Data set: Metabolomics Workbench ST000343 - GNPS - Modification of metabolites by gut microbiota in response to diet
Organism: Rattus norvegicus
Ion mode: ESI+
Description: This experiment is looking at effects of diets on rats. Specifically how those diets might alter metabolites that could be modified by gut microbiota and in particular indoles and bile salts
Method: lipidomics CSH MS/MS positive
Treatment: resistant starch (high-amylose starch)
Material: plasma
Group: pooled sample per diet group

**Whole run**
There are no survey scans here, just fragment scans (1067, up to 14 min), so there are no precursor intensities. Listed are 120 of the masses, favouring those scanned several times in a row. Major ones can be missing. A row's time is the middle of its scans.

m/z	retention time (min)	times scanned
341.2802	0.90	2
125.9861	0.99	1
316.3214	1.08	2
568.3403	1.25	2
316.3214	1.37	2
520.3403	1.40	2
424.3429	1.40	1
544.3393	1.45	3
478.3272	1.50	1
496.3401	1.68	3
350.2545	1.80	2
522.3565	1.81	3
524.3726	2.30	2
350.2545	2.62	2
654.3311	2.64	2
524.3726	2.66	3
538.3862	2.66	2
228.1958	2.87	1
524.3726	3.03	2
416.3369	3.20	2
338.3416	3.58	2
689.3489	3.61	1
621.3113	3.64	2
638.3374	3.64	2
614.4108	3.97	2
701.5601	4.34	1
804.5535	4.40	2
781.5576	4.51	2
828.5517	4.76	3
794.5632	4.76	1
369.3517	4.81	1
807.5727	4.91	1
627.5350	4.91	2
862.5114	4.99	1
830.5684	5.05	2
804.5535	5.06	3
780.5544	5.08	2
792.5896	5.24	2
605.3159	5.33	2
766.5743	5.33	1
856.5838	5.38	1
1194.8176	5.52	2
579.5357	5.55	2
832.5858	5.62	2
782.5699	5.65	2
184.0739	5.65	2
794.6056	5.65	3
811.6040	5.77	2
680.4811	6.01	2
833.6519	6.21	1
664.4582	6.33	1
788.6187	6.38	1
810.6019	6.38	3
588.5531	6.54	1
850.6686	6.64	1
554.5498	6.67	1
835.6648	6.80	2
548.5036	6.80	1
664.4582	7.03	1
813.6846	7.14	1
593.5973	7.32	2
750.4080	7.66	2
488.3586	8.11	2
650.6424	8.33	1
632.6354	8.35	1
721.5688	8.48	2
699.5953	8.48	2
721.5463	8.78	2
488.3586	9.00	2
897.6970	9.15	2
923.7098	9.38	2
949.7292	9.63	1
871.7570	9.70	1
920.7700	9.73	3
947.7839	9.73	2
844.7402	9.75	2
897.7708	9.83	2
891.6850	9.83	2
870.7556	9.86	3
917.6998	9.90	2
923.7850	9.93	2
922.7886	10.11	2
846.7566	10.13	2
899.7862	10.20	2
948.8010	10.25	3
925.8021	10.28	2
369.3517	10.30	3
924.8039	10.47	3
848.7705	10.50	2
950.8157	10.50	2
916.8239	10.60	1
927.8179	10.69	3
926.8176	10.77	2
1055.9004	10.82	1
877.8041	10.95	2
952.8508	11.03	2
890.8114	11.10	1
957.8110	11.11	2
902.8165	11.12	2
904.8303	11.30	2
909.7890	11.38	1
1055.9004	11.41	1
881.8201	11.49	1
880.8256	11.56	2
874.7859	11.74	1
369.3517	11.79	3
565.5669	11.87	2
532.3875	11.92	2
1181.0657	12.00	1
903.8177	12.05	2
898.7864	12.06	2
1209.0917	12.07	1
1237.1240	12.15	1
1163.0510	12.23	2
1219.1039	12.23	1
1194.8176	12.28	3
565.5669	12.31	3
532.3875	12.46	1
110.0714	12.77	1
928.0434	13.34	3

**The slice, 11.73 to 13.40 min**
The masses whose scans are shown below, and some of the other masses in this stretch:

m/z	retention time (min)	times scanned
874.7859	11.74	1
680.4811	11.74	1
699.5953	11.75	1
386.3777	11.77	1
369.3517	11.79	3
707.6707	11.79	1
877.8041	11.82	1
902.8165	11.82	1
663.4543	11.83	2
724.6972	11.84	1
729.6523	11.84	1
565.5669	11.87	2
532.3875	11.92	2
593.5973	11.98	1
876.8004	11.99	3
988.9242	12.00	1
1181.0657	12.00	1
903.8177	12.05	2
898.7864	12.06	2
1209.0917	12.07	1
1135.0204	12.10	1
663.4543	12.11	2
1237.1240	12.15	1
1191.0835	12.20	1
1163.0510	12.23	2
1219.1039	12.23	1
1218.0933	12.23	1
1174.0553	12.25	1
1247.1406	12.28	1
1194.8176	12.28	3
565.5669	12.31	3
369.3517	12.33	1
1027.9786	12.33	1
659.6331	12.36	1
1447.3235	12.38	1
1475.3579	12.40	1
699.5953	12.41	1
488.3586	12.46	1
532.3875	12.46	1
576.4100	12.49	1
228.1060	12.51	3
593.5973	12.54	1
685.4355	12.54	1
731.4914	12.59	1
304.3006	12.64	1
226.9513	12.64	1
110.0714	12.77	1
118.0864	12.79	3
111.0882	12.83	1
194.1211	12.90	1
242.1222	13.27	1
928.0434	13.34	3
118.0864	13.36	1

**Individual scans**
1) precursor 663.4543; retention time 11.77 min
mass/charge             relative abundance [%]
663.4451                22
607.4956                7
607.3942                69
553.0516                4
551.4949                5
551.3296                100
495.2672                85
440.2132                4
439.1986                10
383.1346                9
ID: Composition C42H64O4P+; not identified further. This scan alone may not settle the call.

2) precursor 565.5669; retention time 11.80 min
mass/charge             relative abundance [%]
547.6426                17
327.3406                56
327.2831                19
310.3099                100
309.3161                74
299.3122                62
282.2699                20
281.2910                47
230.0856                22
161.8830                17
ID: Tentative composition C36H73N2O2+. Some main peaks are unassigned, so the spectrum may be mixed.

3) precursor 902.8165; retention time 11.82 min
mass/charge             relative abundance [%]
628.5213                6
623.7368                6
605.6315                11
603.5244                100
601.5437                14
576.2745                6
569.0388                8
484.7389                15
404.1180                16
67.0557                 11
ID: Composition C57H108NO6+; not identified further.

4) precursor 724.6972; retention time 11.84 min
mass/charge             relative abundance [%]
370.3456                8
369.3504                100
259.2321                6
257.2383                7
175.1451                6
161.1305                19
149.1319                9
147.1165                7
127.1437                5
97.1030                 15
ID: cholesteryl ester; CE 22:1; C49H86O2; [M+NH4]+. Double-bond position and branching are not determined.
Peak assignments: m/z 370.3456 C26H44N+; m/z 369.3504 C27H45+; m/z 149.1319 C11H17+; m/z 147.1165 C11H15+

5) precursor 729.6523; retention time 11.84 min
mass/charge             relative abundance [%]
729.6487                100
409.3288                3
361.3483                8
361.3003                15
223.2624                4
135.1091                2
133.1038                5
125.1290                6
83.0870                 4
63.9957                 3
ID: Comes out with scan 4, and together they fit one molecule, C49H86O2, as [M+NH4]+ there and [M+Na]+ here. The ion is then C49H86NaO2+.

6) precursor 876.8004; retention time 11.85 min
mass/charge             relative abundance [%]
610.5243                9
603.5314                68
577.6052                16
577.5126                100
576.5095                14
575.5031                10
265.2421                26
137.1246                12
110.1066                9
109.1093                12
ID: Composition C55H106NO6+; not identified further.

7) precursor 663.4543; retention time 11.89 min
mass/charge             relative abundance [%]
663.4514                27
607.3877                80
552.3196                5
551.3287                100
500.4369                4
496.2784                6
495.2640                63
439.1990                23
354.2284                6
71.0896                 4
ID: Tentatively Tris(2,4-di-tert-butylphenyl)phosphate, CC(C)(C)c1ccc(OP(=O)(Oc2ccc(C(C)(C)C)cc2C(C)(C)C)Oc2ccc(C(C)(C)C)cc2C(C)(C)C)c(C(C)(C)C)c1 or a related isomer (C42H63O4P, [M+H]+). Class: Organic phosphoric acids and derivatives.
Ranked candidates for C42H63O4P [M+H]+: 39% Tris(2,4-di-tert-butylphenyl)phosphate, CC(C)(C)c1ccc(OP(=O)(Oc2ccc(C(C)(C)C)cc2C(C)(C)C)Oc2ccc(C(C)(C)C)cc2C(C)(C)C)c(C(C)(C)C)c1; 61% something else
Peak assignments: m/z 663.4514 C42H64O4P+ precursor; m/z 607.3877 C38H56O4P+ loss of C4H8; m/z 551.3287 C34H48O4P+ loss of C8H16; m/z 495.2640 C30H40O4P+ loss of C12H24

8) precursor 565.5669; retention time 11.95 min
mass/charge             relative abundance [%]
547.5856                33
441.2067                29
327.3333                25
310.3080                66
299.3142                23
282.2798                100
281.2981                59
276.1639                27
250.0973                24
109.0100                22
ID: Tentative composition C36H73N2O2+. Some main peaks are unassigned, so the spectrum may be mixed.

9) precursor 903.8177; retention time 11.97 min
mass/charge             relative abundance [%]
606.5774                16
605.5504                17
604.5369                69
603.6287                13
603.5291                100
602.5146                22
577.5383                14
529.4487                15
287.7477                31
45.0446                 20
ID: Tentative composition C61H107O4+. This scan alone may not settle the call.

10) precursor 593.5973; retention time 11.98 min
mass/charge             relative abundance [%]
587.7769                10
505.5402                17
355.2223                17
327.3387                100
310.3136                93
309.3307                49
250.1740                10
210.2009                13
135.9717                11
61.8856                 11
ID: Ion C38H77N2O2+, likely [M+H]+ of C38H76N2O2; structure open. Some main peaks are unassigned, so the spectrum may be mixed.

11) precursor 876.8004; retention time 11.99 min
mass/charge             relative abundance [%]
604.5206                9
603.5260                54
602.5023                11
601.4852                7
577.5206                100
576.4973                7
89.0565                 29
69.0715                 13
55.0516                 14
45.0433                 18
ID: Tentative composition C55H106NO6+.

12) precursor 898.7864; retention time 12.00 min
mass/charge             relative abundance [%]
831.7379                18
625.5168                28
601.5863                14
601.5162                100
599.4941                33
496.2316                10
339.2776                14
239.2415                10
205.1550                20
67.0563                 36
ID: Ion C57H104NO6+, likely [M+NH4]+ of C57H100O6; structure open.
Peak assignments: m/z 831.7379 C53H99O6+ loss of C4H5N; m/z 625.5168 C41H69O4+; m/z 601.5162 C39H69O4+

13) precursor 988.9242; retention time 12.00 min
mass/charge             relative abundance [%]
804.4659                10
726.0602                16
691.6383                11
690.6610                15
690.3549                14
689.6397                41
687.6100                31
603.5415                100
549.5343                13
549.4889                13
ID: Tentative composition C63H122NO6+. Class: Glycerolipids.
Peak assignments: m/z 689.6397 C45H85O4+

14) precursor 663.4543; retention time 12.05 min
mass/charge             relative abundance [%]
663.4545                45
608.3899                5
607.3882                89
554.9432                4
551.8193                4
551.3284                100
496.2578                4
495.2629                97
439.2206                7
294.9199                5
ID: Best structure, with high confidence: Tris(2,4-di-tert-butylphenyl)phosphate, CC(C)(C)c1ccc(OP(=O)(Oc2ccc(C(C)(C)C)cc2C(C)(C)C)Oc2ccc(C(C)(C)C)cc2C(C)(C)C)c(C(C)(C)C)c1 (C42H63O4P, [M+H]+).
Ranked candidates for C42H63O4P [M+H]+: 91% Tris(2,4-di-tert-butylphenyl)phosphate, CC(C)(C)c1ccc(OP(=O)(Oc2ccc(C(C)(C)C)cc2C(C)(C)C)Oc2ccc(C(C)(C)C)cc2C(C)(C)C)c(C(C)(C)C)c1; 9% something else
Peak assignments: m/z 663.4545 C42H64O4P+ precursor; m/z 607.3882 C38H56O4P+ loss of C4H8; m/z 551.3284 C34H48O4P+ loss of C8H16; m/z 495.2629 C30H40O4P+ loss of C12H24

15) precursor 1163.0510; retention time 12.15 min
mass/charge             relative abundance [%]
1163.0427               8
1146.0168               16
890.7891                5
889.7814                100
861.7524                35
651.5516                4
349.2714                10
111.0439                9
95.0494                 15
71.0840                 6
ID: Fragments with one fitting formula: 111.0439 C6H7O2+, 95.0494 C6H7O+.

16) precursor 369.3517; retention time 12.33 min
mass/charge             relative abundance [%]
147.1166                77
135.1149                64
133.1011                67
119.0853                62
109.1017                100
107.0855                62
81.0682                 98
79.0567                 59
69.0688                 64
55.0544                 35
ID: Composition C27H45+; not identified further.
Ranked candidates: 18% Cholestan-3-One, CC(C)CCCC(C)C1CCC2C3CCC4CC(=O)CCC4(C)C3CCC12C as [M+H-H2O]+; 7% 5-beta-cholestan-3-beta,6-beta-diol, CC(C)CCCC(C)C1CCC2C3CC(O)C4CC(O)CCC4(C)C3CCC12C as [M+H-2H2O]+; 6% 5beta-cholestane-3alpha,7alpha-diol, CC(C)CCCC(C)C1CCC2C3C(O)CC4CC(O)CCC4(C)C3CCC12C as [M+H-2H2O]+; 6% 5alpha-Hydroxycholesterol, CC(C)CCCC(C)C1CCC2C3CCC4(O)CC(O)CCC4(C)C3CCC12C as [M+H-2H2O]+; 5% CC(C)CCCC(C)C1CCC2C3CCC4CC(O)CC(O)C4(C)C3CCC12C as [M+H-2H2O]+; 58% something else
Peak assignments: m/z 147.1166 C11H15+; m/z 133.1011 C10H13+; m/z 119.0853 C9H11+; m/z 109.1017 C8H13+; m/z 107.0855 C8H11+; m/z 69.0688 C5H9+; m/z 55.0544 C4H7+

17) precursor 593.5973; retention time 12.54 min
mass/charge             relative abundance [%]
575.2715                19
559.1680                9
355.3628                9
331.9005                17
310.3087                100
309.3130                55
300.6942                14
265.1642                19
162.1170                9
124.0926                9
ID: Ion C38H77N2O2+, likely [M+H]+ of C38H76N2O2; structure open.
Ranked candidates for C38H76N2O2 [M+H]+: 38% CCCCCCCCCCCCCCCCCC(=O)NCCNC(=O)CCCCCCCCCCCCCCCCC; 10% CC(C)CCCCCCCCCCCCCCC(=O)NCCNC(=O)CCCCCCCCCCCCCCC(C)C; 52% something else
Peak assignments: m/z 310.3087 C20H40NO+; m/z 309.3130 C21H41O+

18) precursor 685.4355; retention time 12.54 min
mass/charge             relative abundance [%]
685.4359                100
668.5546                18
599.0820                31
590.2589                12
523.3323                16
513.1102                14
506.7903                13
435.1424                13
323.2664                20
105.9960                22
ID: Composition C42H63NaO4P+; not identified further. This ion alone may not settle the call. Some main peaks are unassigned, so the spectrum may be mixed.

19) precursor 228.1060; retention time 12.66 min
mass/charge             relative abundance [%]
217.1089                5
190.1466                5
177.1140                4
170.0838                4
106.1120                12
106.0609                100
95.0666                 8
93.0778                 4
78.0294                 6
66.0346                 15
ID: Tentative composition C11H18NO2S+. This scan alone may not settle the call. Some main peaks are unassigned, so the spectrum may be mixed.

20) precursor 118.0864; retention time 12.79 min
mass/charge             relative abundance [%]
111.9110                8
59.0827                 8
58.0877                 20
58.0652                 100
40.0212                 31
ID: Composition C5H12NO2+; not identified further.
Peak assignments: m/z 58.0652 C3H8N+ loss of C2H4O2

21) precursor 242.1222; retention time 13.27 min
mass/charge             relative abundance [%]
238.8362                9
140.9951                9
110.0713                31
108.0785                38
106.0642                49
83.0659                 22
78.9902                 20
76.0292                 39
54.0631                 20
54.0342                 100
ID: Fragments with one fitting formula: 54.0342 C3H4N+.

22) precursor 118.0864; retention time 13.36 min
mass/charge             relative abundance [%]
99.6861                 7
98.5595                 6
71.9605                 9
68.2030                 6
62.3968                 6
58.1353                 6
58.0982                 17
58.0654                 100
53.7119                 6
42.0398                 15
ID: Composition C5H12NO2+; not identified further.
Peak assignments: m/z 58.0654 C3H8N+ loss of C2H4O2

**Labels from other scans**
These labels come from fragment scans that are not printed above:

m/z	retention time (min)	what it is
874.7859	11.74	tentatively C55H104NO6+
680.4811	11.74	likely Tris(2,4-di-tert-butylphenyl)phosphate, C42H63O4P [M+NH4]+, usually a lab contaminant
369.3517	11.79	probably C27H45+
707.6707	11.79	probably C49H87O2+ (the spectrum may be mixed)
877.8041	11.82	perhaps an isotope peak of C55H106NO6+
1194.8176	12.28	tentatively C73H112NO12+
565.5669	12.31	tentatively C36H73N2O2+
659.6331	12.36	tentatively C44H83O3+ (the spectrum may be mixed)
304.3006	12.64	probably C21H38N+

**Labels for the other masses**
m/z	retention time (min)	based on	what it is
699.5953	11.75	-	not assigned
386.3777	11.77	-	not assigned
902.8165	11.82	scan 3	probably C57H108NO6+
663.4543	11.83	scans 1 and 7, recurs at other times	tentatively Tris(2,4-di-tert-butylphenyl)phosphate or an isomer, C42H63O4P [M+H]+, usually a lab contaminant (perhaps background, or a peak's tail)
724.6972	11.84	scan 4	CE 22:1, C49H86O2 [M+NH4]+
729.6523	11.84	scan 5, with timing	probably [M+Na]+ of the molecule that gives 724.6972 (CE 22:1)
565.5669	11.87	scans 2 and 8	tentatively C36H73N2O2+ (the spectrum may be mixed)
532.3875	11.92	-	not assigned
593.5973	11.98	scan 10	probably C38H76N2O2 [M+H]+ (the spectrum may be mixed)
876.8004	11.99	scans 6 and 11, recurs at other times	probably C55H106NO6+ (perhaps background, or a peak's tail)
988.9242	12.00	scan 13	tentatively C63H122NO6+
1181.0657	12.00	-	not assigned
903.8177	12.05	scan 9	tentatively C61H107O4+
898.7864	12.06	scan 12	probably C57H100O6 [M+NH4]+
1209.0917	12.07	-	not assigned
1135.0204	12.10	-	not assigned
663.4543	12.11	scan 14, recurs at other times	Tris(2,4-di-tert-butylphenyl)phosphate, C42H63O4P [M+H]+, usually a lab contaminant (perhaps background, or a peak's tail)
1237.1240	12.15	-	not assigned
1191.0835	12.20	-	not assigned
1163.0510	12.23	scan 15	not assigned
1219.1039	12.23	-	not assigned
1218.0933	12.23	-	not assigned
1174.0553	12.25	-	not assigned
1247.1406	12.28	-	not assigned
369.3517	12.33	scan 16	C27H45+
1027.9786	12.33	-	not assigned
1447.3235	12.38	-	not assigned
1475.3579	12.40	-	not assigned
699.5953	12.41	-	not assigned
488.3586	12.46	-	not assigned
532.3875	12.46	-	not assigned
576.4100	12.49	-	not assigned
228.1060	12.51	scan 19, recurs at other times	tentatively C11H18NO2S+ (the spectrum may be mixed) (perhaps background, or a peak's tail)
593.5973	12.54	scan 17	probably C38H76N2O2 [M+H]+
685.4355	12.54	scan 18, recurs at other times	probably C42H63NaO4P+ (the spectrum may be mixed) (perhaps background, or a peak's tail)
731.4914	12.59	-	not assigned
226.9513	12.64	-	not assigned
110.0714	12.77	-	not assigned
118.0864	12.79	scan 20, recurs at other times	C5H12NO2+ (perhaps background, or a peak's tail)
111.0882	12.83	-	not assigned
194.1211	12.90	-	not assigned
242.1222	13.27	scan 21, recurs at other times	not assigned (perhaps background, or a peak's tail)
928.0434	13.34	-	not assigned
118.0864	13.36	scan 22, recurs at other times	C5H12NO2+ (perhaps background, or a peak's tail)

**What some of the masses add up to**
- At 11.84 min, 2 masses probably come from one molecule, CE 22:1 (C49H86O2): 724.6972 [M+NH4]+ and 729.6523 [M+Na]+.